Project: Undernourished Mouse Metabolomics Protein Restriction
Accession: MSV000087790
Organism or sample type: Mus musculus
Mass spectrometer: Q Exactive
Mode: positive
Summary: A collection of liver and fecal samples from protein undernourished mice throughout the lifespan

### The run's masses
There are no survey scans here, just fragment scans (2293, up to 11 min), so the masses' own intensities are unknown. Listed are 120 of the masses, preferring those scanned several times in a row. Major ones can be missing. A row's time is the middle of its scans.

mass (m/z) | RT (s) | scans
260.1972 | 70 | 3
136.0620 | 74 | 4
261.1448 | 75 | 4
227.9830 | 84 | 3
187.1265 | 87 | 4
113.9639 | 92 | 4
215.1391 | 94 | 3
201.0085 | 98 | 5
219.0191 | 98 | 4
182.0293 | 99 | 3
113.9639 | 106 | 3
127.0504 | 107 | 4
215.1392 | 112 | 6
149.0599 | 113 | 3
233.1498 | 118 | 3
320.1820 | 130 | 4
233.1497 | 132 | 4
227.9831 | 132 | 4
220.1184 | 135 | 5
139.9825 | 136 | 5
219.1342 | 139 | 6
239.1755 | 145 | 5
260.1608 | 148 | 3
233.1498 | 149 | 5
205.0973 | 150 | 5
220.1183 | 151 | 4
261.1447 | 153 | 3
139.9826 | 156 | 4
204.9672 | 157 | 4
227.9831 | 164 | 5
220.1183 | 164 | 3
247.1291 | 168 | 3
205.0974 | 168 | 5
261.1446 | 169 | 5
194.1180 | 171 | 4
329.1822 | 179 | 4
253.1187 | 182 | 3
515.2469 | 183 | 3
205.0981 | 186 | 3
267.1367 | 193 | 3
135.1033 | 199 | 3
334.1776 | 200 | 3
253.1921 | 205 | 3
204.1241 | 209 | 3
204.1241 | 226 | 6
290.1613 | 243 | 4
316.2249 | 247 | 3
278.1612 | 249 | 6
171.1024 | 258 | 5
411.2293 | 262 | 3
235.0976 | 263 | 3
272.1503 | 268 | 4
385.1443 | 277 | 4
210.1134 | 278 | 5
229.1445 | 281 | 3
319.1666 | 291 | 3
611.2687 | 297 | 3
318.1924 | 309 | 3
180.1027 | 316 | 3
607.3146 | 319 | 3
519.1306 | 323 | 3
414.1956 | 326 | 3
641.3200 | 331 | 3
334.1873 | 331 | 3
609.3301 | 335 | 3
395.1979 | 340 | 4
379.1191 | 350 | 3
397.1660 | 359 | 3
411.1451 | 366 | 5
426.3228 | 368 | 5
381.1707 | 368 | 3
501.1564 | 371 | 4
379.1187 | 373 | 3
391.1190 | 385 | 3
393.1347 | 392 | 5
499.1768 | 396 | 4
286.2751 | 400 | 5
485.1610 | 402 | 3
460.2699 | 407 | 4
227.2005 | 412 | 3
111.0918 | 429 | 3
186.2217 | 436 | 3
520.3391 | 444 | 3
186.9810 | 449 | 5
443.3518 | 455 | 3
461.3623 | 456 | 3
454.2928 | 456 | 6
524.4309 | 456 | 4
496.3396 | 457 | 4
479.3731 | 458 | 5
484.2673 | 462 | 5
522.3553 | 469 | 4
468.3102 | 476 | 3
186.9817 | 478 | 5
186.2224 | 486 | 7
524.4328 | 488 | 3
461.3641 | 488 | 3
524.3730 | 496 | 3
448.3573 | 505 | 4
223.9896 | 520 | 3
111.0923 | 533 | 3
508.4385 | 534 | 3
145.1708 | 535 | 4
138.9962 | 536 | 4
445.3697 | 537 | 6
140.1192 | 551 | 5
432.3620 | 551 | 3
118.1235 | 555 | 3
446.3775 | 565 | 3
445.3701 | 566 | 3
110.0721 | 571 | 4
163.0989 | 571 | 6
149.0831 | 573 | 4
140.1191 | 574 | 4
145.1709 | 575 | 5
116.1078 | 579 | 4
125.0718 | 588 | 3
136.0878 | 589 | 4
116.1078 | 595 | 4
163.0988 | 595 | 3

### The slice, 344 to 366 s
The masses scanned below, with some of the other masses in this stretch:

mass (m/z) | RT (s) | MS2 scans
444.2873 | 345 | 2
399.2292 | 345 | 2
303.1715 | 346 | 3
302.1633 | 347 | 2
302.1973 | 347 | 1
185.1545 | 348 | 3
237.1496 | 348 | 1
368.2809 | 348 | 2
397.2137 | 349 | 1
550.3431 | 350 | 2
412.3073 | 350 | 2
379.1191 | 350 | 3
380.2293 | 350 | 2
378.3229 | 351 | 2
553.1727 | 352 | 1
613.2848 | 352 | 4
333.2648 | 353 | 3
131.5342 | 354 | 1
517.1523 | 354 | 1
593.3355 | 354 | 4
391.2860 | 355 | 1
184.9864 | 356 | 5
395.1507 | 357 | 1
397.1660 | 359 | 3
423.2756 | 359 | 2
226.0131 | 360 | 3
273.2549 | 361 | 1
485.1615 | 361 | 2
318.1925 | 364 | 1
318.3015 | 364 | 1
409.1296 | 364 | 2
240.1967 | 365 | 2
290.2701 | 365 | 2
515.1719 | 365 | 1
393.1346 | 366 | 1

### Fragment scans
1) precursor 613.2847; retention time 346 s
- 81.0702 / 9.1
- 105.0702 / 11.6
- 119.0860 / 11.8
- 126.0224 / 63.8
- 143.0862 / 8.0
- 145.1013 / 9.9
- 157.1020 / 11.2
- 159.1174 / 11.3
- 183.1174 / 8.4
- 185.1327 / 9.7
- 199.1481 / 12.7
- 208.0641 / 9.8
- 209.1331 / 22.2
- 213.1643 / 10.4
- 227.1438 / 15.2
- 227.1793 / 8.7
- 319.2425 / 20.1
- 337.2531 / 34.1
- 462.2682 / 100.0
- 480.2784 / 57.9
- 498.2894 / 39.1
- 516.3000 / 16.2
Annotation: [M+NH4]+ of C26H45NO10S2; a weak lead is 3-Sulfocholyltaurine, CC(CCC(=O)NCCS(=O)(=O)O)C1CCC2C3C(O)CC4CC(OS(=O)(=O)O)CCC4(C)C3CC(O)C12C or something close to it. Estimated probability 0.52. Class: Steroids and steroid derivatives.
Possible structures for C26H45NO10S2 [M+NH4]+ (probability):
  3-Sulfocholyltaurine, CC(CCC(=O)NCCS(=O)(=O)O)C1CCC2C3C(O)CC4CC(OS(=O)(=O)O)CCC4(C)C3CC(O)C12C: 0.26
  CC(CCC(=O)NCCS(=O)(=O)O)C1CCC2C3C(OS(=O)(=O)O)CC4CC(O)CCC4(C)C3CC(O)C12C: 0.16
  something else: 0.58
Peak assignments:
  81.0702: C6H9+
  105.0702: C8H9+
  119.0860: C9H11+
  126.0224: C2H8NO3S+
  143.0862: C11H11+
  145.1013: C11H13+
  157.1020: C12H13+
  159.1174: C12H15+
  183.1174: C14H15+
  185.1327: C14H17+
  199.1481: C15H19+
  208.0641: C7H14NO4S+
  213.1643: C16H21+
  227.1438: C16H19O+
  227.1793: C17H23+
  498.2894: C23H48NO6S2+
  516.3000: C26H46NO7S+ loss of H3NO3S

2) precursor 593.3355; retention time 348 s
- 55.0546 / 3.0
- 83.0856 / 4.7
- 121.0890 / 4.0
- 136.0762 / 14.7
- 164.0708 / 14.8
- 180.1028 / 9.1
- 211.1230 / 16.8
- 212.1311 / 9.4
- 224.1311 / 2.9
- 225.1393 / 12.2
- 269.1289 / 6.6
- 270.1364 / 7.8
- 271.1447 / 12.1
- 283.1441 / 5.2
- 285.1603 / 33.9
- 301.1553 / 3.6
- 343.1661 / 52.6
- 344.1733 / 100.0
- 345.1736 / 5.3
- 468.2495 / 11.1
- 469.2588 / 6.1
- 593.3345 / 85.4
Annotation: Ion C33H45N4O6+, likely [M+H]+ of C33H44N4O6; structure open. Estimated probability 0.74. Class: Tetrapyrroles and derivatives.
Possible structures for C33H44N4O6 [M+H]+ (probability):
  CCC1=C(C)C(CC2=NC(=Cc3[nH]c(CC4NC(=O)C(C)C4CC)c(C)c3CCC(=O)O)C(CCC(=O)O)=C2C)NC1=O (in silico): 0.17
  something else: 0.83
Peak assignments:
  83.0856: C6H11+
  136.0762: C8H10NO+
  164.0708: C9H10NO2+
  180.1028: C10H14NO2+
  211.1230: C14H15N2+
  225.1393: C15H17N2+
  269.1289: C16H17N2O2+
  271.1447: C16H19N2O2+
  283.1441: C17H19N2O2+
  285.1603: C17H21N2O2+
  343.1661: C19H23N2O4+
  345.1736: C21H21N4O+
  468.2495: C26H34N3O5+
  469.2588: C28H37O6+
  593.3345: precursor

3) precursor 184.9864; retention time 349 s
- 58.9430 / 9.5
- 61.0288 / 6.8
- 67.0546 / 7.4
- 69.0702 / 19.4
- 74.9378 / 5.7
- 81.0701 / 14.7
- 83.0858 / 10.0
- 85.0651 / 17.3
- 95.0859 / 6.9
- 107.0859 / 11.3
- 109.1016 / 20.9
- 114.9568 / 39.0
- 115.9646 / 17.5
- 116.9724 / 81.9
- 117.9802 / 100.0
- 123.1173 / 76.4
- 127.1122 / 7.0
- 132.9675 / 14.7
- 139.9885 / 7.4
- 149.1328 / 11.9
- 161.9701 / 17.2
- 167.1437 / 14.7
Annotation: Likely inorganic or metal-containing ion. A better scan would help confirm this. Estimated probability 0.78.

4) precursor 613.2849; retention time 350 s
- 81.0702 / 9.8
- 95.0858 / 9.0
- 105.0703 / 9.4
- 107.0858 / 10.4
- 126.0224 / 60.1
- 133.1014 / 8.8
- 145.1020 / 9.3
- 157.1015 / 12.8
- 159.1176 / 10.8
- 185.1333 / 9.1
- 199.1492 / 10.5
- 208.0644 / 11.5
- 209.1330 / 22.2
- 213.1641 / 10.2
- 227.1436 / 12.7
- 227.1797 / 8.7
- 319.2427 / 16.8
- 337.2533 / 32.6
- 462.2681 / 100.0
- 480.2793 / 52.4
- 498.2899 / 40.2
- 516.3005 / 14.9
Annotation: [M+NH4]+ of C26H45NO10S2; a weak lead is 3-Sulfocholyltaurine, CC(CCC(=O)NCCS(=O)(=O)O)C1CCC2C3C(O)CC4CC(OS(=O)(=O)O)CCC4(C)C3CC(O)C12C or something close to it. Estimated probability 0.52. Class: Steroids and steroid derivatives.
Possible structures for C26H45NO10S2 [M+NH4]+ (probability):
  3-Sulfocholyltaurine, CC(CCC(=O)NCCS(=O)(=O)O)C1CCC2C3C(O)CC4CC(OS(=O)(=O)O)CCC4(C)C3CC(O)C12C: 0.26
  CC(CCC(=O)NCCS(=O)(=O)O)C1CCC2C3C(OS(=O)(=O)O)CC4CC(O)CCC4(C)C3CC(O)C12C: 0.16
  something else: 0.58
Peak assignments:
  81.0702: C6H9+
  95.0858: C7H11+
  105.0703: C8H9+
  107.0858: C8H11+
  126.0224: C2H8NO3S+
  133.1014: C10H13+
  145.1020: C11H13+
  157.1015: C12H13+
  159.1176: C12H15+
  185.1333: C14H17+
  199.1492: C15H19+
  208.0644: C7H14NO4S+
  213.1641: C16H21+
  227.1436: C16H19O+
  227.1797: C17H23+
  498.2899: C23H48NO6S2+
  516.3005: C26H46NO7S+ loss of H3NO3S

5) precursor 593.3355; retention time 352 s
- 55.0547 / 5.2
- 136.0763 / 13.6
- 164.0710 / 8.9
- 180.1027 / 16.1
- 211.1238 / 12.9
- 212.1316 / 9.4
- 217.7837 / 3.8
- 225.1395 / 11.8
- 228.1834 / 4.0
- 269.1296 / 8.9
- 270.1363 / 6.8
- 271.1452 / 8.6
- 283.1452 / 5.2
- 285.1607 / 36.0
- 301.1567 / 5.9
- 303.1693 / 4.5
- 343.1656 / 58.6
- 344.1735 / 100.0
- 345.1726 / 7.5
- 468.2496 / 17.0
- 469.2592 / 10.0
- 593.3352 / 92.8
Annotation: Ion C33H45N4O6+, likely [M+H]+ of C33H44N4O6; structure open. Estimated probability 0.74. Class: Tetrapyrroles and derivatives.
Possible structures for C33H44N4O6 [M+H]+ (probability):
  CCC1=C(C)C(CC2=NC(=Cc3[nH]c(CC4NC(=O)C(C)C4CC)c(C)c3CCC(=O)O)C(CCC(=O)O)=C2C)NC1=O (in silico): 0.17
  something else: 0.83
Peak assignments:
  55.0547: C4H7+
  136.0763: C8H10NO+
  164.0710: C9H10NO2+
  180.1027: C10H14NO2+
  211.1238: C14H15N2+
  225.1395: C15H17N2+
  269.1296: C16H17N2O2+
  271.1452: C16H19N2O2+
  283.1452: C17H19N2O2+
  285.1607: C17H21N2O2+
  343.1656: C19H23N2O4+
  468.2496: C26H34N3O5+
  469.2592: C28H37O6+
  593.3352: precursor

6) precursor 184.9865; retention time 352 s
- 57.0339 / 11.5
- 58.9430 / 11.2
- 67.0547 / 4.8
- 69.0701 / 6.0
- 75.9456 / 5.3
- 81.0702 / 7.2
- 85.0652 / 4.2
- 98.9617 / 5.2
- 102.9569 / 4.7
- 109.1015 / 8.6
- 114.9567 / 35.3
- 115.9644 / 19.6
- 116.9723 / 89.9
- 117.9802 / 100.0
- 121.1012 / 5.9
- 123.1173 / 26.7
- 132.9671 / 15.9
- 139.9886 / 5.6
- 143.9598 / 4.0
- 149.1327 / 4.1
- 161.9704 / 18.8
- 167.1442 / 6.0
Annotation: Likely inorganic or metal-containing ion. Estimated probability 0.80.

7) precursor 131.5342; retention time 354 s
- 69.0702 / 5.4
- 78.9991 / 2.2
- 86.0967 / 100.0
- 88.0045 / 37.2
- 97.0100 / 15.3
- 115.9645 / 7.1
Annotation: Unknown.

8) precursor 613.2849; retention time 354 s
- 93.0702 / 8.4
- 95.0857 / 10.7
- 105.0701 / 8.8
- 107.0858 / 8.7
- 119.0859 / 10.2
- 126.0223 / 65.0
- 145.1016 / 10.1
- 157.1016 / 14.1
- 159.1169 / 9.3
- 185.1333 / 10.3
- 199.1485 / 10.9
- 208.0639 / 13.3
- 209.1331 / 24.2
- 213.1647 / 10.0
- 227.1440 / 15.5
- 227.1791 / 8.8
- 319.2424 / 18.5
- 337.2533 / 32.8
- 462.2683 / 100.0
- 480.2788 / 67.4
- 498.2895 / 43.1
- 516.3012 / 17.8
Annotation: [M+NH4]+ of C26H45NO10S2; a weak lead is 3-Sulfocholyltaurine, CC(CCC(=O)NCCS(=O)(=O)O)C1CCC2C3C(O)CC4CC(OS(=O)(=O)O)CCC4(C)C3CC(O)C12C or something close to it. Estimated probability 0.52. Class: Steroids and steroid derivatives.
Possible structures for C26H45NO10S2 [M+NH4]+ (probability):
  3-Sulfocholyltaurine, CC(CCC(=O)NCCS(=O)(=O)O)C1CCC2C3C(O)CC4CC(OS(=O)(=O)O)CCC4(C)C3CC(O)C12C: 0.26
  CC(CCC(=O)NCCS(=O)(=O)O)C1CCC2C3C(OS(=O)(=O)O)CC4CC(O)CCC4(C)C3CC(O)C12C: 0.16
  something else: 0.58
Peak assignments:
  93.0702: C7H9+
  95.0857: C7H11+
  105.0701: C8H9+
  107.0858: C8H11+
  119.0859: C9H11+
  126.0223: C2H8NO3S+
  145.1016: C11H13+
  157.1016: C12H13+
  159.1169: C12H15+
  185.1333: C14H17+
  199.1485: C15H19+
  208.0639: C7H14NO4S+
  213.1647: C16H21+
  227.1440: C16H19O+
  227.1791: C17H23+
  498.2895: C23H48NO6S2+
  516.3012: C26H46NO7S+ loss of H3NO3S

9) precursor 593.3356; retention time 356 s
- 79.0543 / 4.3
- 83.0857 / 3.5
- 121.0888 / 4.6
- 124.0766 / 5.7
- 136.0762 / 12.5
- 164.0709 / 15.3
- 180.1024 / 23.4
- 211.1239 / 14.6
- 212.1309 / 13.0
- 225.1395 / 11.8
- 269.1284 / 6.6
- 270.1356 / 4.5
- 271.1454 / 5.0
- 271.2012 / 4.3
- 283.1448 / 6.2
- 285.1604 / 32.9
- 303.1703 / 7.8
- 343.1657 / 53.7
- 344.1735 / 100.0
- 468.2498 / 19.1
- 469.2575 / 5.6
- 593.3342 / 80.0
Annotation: Ion C33H45N4O6+, likely [M+H]+ of C33H44N4O6; structure open. Estimated probability 0.73. Class: Tetrapyrroles and derivatives.
Possible structures for C33H44N4O6 [M+H]+ (probability):
  CCC1=C(C)C(CC2=NC(=Cc3[nH]c(CC4NC(=O)C(C)C4CC)c(C)c3CCC(=O)O)C(CCC(=O)O)=C2C)NC1=O (in silico): 0.17
  something else: 0.83
Peak assignments:
  79.0543: C6H7+
  124.0766: C7H10NO+
  136.0762: C8H10NO+
  164.0709: C9H10NO2+
  180.1024: C10H14NO2+
  211.1239: C14H15N2+
  225.1395: C15H17N2+
  269.1284: C16H17N2O2+
  270.1356: C13H20NO5+
  271.1454: C16H19N2O2+
  271.2012: C14H27N2O3+
  283.1448: C17H19N2O2+
  285.1604: C17H21N2O2+
  303.1703: C17H23N2O3+
  343.1657: C19H23N2O4+
  468.2498: C26H34N3O5+
  469.2575: C28H37O6+
  593.3342: precursor

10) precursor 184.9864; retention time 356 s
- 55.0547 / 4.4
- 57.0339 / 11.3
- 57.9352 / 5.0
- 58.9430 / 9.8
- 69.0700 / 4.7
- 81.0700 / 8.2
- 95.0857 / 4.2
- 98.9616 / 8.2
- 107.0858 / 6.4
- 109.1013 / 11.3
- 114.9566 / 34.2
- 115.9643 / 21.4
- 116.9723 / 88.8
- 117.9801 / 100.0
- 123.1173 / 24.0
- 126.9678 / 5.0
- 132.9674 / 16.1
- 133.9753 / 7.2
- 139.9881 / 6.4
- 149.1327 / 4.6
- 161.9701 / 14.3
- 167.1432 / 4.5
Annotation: Likely inorganic or metal-containing ion. Estimated probability 0.80.

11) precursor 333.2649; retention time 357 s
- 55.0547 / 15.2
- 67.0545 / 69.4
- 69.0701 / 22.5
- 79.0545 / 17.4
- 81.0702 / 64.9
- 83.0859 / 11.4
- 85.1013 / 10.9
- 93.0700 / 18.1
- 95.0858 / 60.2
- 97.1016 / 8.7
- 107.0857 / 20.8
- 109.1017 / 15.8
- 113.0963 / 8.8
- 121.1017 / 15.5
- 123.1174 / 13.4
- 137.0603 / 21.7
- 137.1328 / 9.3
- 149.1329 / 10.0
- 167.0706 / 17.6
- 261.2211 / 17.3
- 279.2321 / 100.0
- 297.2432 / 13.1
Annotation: Ion formula probably C18H37O5+. This ion alone may not settle the call. Estimated probability 0.83.
Peak assignments:
  55.0547: C4H7+
  67.0545: C5H7+
  69.0701: C5H9+
  79.0545: C6H7+
  81.0702: C6H9+
  83.0859: C6H11+
  85.1013: C6H13+
  93.0700: C7H9+
  95.0858: C7H11+
  97.1016: C7H13+
  107.0857: C8H11+
  109.1017: C8H13+
  113.0963: C7H13O+
  121.1017: C9H13+
  123.1174: C9H15+
  137.0603: C8H9O2+
  137.1328: C10H17+
  149.1329: C11H17+
  261.2211: C18H29O+
  279.2321: C18H31O2+ loss of 3 H2O
  297.2432: C18H33O3+ loss of 2 H2O

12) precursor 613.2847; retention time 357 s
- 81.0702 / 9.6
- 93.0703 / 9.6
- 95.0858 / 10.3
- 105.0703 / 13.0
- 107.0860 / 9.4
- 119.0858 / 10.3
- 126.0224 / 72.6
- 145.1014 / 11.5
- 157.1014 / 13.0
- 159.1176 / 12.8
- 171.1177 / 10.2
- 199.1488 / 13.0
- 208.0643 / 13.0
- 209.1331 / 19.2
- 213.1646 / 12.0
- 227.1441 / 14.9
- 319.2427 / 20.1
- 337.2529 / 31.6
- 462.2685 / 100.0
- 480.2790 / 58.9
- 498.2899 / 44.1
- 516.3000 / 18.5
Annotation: [M+NH4]+ of C26H45NO10S2; a weak lead is 3-Sulfocholyltaurine, CC(CCC(=O)NCCS(=O)(=O)O)C1CCC2C3C(O)CC4CC(OS(=O)(=O)O)CCC4(C)C3CC(O)C12C or something close to it. Estimated probability 0.52. Class: Steroids and steroid derivatives.
Possible structures for C26H45NO10S2 [M+NH4]+ (probability):
  3-Sulfocholyltaurine, CC(CCC(=O)NCCS(=O)(=O)O)C1CCC2C3C(O)CC4CC(OS(=O)(=O)O)CCC4(C)C3CC(O)C12C: 0.26
  CC(CCC(=O)NCCS(=O)(=O)O)C1CCC2C3C(OS(=O)(=O)O)CC4CC(O)CCC4(C)C3CC(O)C12C: 0.16
  something else: 0.58
Peak assignments:
  81.0702: C6H9+
  93.0703: C7H9+
  95.0858: C7H11+
  105.0703: C8H9+
  107.0860: C8H11+
  119.0858: C9H11+
  126.0224: C2H8NO3S+
  145.1014: C11H13+
  157.1014: C12H13+
  159.1176: C12H15+
  171.1177: C13H15+
  199.1488: C15H19+
  208.0643: C7H14NO4S+
  213.1646: C16H21+
  227.1441: C16H19O+
  498.2899: C23H48NO6S2+
  516.3000: C26H46NO7S+ loss of H3NO3S

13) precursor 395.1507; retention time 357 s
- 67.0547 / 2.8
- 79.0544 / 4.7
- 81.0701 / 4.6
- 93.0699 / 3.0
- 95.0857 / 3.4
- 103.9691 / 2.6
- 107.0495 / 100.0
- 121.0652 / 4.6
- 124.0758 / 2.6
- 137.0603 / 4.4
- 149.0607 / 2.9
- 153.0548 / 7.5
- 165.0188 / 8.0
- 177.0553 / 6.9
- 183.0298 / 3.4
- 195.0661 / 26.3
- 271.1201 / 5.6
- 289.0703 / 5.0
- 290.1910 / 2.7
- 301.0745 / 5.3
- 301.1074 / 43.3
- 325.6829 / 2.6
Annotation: [M+H]+ of C23H22O6; best candidate, uncertain: COc1cc(O)c(Cc2ccccc2O)c(O)c1C(=O)CCc1ccc(O)cc1. Estimated probability 0.56. Class: Diarylheptanoids.
Possible structures for C23H22O6 [M+H]+ (probability):
  COc1cc(O)c(Cc2ccccc2O)c(O)c1C(=O)CCc1ccc(O)cc1: 0.56
  something else: 0.44
Peak assignments:
  79.0544: C6H7+
  81.0701: C6H9+
  107.0495: C7H7O+
  121.0652: C8H9O+
  137.0603: C8H9O2+
  153.0548: C8H9O3+
  165.0188: C8H5O4+
  177.0553: C10H9O3+
  195.0661: C10H11O4+
  289.0703: C15H13O6+
  301.1074: C17H17O5+ loss of C6H6O

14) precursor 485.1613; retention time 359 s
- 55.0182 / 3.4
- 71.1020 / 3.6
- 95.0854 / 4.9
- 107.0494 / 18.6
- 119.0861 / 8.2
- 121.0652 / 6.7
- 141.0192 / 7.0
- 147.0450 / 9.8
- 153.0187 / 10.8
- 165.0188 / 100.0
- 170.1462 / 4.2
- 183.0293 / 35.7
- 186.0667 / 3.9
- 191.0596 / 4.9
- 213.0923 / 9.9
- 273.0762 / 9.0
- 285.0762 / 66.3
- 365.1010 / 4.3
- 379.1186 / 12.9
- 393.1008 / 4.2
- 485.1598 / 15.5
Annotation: Ion formula probably C29H25O7+. Estimated probability 0.54.
Peak assignments:
  95.0854: C7H11+
  107.0494: C7H7O+
  119.0861: C9H11+
  121.0652: C8H9O+
  141.0192: C6H5O4+
  147.0450: C9H7O2+
  153.0187: C7H5O4+
  165.0188: C8H5O4+
  183.0293: C8H7O5+
  213.0923: C14H13O2+
  273.0762: C15H13O5+
  285.0762: C16H13O5+
  365.1010: C21H17O6+
  379.1186: C22H19O6+
  393.1008: C22H17O7+ loss of C7H8
  485.1598: precursor

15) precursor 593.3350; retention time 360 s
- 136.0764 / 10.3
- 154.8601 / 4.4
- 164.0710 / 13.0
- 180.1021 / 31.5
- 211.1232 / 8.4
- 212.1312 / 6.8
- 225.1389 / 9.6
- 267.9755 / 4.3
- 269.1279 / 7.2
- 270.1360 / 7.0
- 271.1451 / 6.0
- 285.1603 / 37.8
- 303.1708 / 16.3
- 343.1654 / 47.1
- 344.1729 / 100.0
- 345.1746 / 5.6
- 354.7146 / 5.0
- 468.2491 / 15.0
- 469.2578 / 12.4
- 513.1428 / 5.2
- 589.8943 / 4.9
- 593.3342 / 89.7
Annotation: Ion C33H45N4O6+, likely [M+H]+ of C33H44N4O6; structure open. Estimated probability 0.72. Class: Tetrapyrroles and derivatives.
Possible structures for C33H44N4O6 [M+H]+ (probability):
  CCC1=C(C)C(CC2=NC(=Cc3[nH]c(CC4NC(=O)C(C)C4CC)c(C)c3CCC(=O)O)C(CCC(=O)O)=C2C)NC1=O (in silico): 0.17
  something else: 0.83
Peak assignments:
  136.0764: C8H10NO+
  164.0710: C9H10NO2+
  180.1021: C10H14NO2+
  211.1232: C14H15N2+
  225.1389: C15H17N2+
  269.1279: C16H17N2O2+
  270.1360: C13H20NO5+
  271.1451: C16H19N2O2+
  285.1603: C17H21N2O2+
  303.1708: C17H23N2O3+
  343.1654: C19H23N2O4+
  468.2491: C26H34N3O5+
  469.2578: C28H37O6+
  593.3342: precursor

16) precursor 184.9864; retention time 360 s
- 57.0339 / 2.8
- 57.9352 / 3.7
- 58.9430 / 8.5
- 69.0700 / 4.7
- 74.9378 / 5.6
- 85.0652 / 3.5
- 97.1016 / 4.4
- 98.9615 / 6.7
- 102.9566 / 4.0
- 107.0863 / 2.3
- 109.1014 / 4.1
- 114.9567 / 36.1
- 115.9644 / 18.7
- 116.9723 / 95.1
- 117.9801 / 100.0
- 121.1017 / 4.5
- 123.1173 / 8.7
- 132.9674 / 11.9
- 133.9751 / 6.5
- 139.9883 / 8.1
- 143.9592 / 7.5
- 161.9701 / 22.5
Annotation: Likely inorganic or metal-containing ion. Estimated probability 0.80.

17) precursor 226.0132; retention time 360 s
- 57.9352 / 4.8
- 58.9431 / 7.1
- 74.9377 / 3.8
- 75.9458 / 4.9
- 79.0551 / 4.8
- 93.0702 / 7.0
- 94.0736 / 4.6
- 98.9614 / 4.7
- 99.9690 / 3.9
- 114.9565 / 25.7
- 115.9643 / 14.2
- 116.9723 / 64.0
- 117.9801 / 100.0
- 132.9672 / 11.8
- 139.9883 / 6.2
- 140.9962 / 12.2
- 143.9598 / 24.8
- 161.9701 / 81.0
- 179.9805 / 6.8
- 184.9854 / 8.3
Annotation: Likely inorganic or metal-containing ion. Estimated probability 0.80.

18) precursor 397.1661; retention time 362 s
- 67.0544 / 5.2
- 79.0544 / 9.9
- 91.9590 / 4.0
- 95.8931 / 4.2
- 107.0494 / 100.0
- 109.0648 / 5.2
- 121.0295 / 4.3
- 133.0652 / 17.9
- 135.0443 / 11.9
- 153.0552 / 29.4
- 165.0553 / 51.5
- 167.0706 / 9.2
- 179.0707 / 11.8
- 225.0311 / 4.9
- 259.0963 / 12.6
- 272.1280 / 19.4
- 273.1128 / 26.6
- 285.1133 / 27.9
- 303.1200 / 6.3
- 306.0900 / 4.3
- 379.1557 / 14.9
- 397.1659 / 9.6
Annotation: Ion formula C23H25O6+; adduct and structure open. A better scan would help confirm this. Estimated probability 0.95.
Peak assignments:
  67.0544: C5H7+
  79.0544: C6H7+
  107.0494: C7H7O+
  109.0648: C7H9O+
  121.0295: C7H5O2+
  133.0652: C9H9O+
  135.0443: C8H7O2+
  153.0552: C8H9O3+
  165.0553: C9H9O3+
  167.0706: C9H11O3+
  179.0707: C10H11O3+
  259.0963: C15H15O4+
  273.1128: C16H17O4+
  285.1133: C17H17O4+
  379.1557: C23H23O5+ loss of H2O
  397.1659: precursor

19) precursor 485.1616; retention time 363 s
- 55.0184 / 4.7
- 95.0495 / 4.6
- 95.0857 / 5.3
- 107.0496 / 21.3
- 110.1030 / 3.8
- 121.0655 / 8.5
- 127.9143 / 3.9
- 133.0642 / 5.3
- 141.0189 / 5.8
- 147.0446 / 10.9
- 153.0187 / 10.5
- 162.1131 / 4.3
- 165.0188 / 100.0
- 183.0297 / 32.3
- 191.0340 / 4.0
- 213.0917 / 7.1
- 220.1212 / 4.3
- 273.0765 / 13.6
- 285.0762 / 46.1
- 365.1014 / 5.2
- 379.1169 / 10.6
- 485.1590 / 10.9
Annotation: Ion formula probably C29H25O7+. Estimated probability 0.54.
Peak assignments:
  55.0184: C3H3O+
  95.0495: C6H7O+
  95.0857: C7H11+
  107.0496: C7H7O+
  121.0655: C8H9O+
  133.0642: C9H9O+
  141.0189: C6H5O4+
  147.0446: C9H7O2+
  153.0187: C7H5O4+
  165.0188: C8H5O4+
  183.0297: C8H7O5+
  213.0917: C14H13O2+
  273.0765: C15H13O5+
  285.0762: C16H13O5+
  365.1014: C21H17O6+
  379.1169: C22H19O6+
  485.1590: precursor

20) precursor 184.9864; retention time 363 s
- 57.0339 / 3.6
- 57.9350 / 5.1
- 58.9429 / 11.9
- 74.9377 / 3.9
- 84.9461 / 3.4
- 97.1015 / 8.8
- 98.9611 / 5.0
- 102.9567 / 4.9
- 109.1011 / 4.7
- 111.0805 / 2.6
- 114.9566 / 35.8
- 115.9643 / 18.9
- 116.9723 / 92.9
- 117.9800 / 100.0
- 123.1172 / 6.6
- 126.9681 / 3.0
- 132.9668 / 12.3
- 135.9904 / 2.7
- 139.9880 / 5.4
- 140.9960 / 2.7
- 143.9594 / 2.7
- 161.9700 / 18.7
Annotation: Likely inorganic or metal-containing ion. Estimated probability 0.80.

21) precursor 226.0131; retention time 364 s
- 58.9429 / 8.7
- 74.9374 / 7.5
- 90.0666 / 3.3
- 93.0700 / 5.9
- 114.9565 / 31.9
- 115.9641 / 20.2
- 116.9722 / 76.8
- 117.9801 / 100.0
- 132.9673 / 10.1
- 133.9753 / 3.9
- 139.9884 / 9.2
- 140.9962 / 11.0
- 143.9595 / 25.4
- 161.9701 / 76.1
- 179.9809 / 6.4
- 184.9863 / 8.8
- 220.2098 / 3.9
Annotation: Likely inorganic or metal-containing ion. Estimated probability 0.80.

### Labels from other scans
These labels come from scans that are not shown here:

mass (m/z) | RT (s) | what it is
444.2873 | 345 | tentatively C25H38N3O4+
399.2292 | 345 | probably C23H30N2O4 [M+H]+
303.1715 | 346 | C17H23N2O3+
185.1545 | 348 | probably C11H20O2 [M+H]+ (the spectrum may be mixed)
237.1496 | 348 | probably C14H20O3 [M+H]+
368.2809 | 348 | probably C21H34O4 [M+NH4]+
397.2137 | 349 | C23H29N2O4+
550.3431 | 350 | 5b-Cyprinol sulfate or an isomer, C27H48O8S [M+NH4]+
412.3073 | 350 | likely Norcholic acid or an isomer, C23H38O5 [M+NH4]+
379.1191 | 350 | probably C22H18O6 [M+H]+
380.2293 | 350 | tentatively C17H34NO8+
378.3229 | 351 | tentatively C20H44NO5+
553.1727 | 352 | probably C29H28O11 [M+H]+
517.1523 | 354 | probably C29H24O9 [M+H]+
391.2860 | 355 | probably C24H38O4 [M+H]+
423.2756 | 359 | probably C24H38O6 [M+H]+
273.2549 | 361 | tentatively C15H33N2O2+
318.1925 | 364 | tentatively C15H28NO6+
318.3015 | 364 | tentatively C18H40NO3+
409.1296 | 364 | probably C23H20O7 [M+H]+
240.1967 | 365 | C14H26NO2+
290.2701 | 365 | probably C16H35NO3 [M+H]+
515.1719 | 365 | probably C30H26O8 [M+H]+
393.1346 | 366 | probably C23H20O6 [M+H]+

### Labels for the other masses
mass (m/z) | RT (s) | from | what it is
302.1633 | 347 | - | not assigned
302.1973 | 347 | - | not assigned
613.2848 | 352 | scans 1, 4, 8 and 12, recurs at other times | tentatively 3-Sulfocholyltaurine or an isomer, C26H45NO10S2 [M+NH4]+ (perhaps background, or a peak's tail)
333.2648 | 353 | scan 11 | tentatively C18H37O5+
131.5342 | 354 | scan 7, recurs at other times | not assigned (perhaps background, or a peak's tail)
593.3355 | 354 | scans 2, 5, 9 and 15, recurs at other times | probably C33H44N4O6 [M+H]+ (perhaps background, or a peak's tail)
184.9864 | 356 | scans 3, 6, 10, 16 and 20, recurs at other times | probably an inorganic or metal-containing ion (perhaps background, or a peak's tail)
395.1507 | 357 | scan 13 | tentatively COc1cc(O)c(Cc2ccccc2O)c(O)c1C(=O)CCc1ccc(O)cc1, C23H22O6 [M+H]+
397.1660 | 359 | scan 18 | probably C23H25O6+
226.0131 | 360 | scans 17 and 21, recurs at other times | probably an inorganic or metal-containing ion (perhaps background, or a peak's tail)
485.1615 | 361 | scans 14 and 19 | tentatively C29H25O7+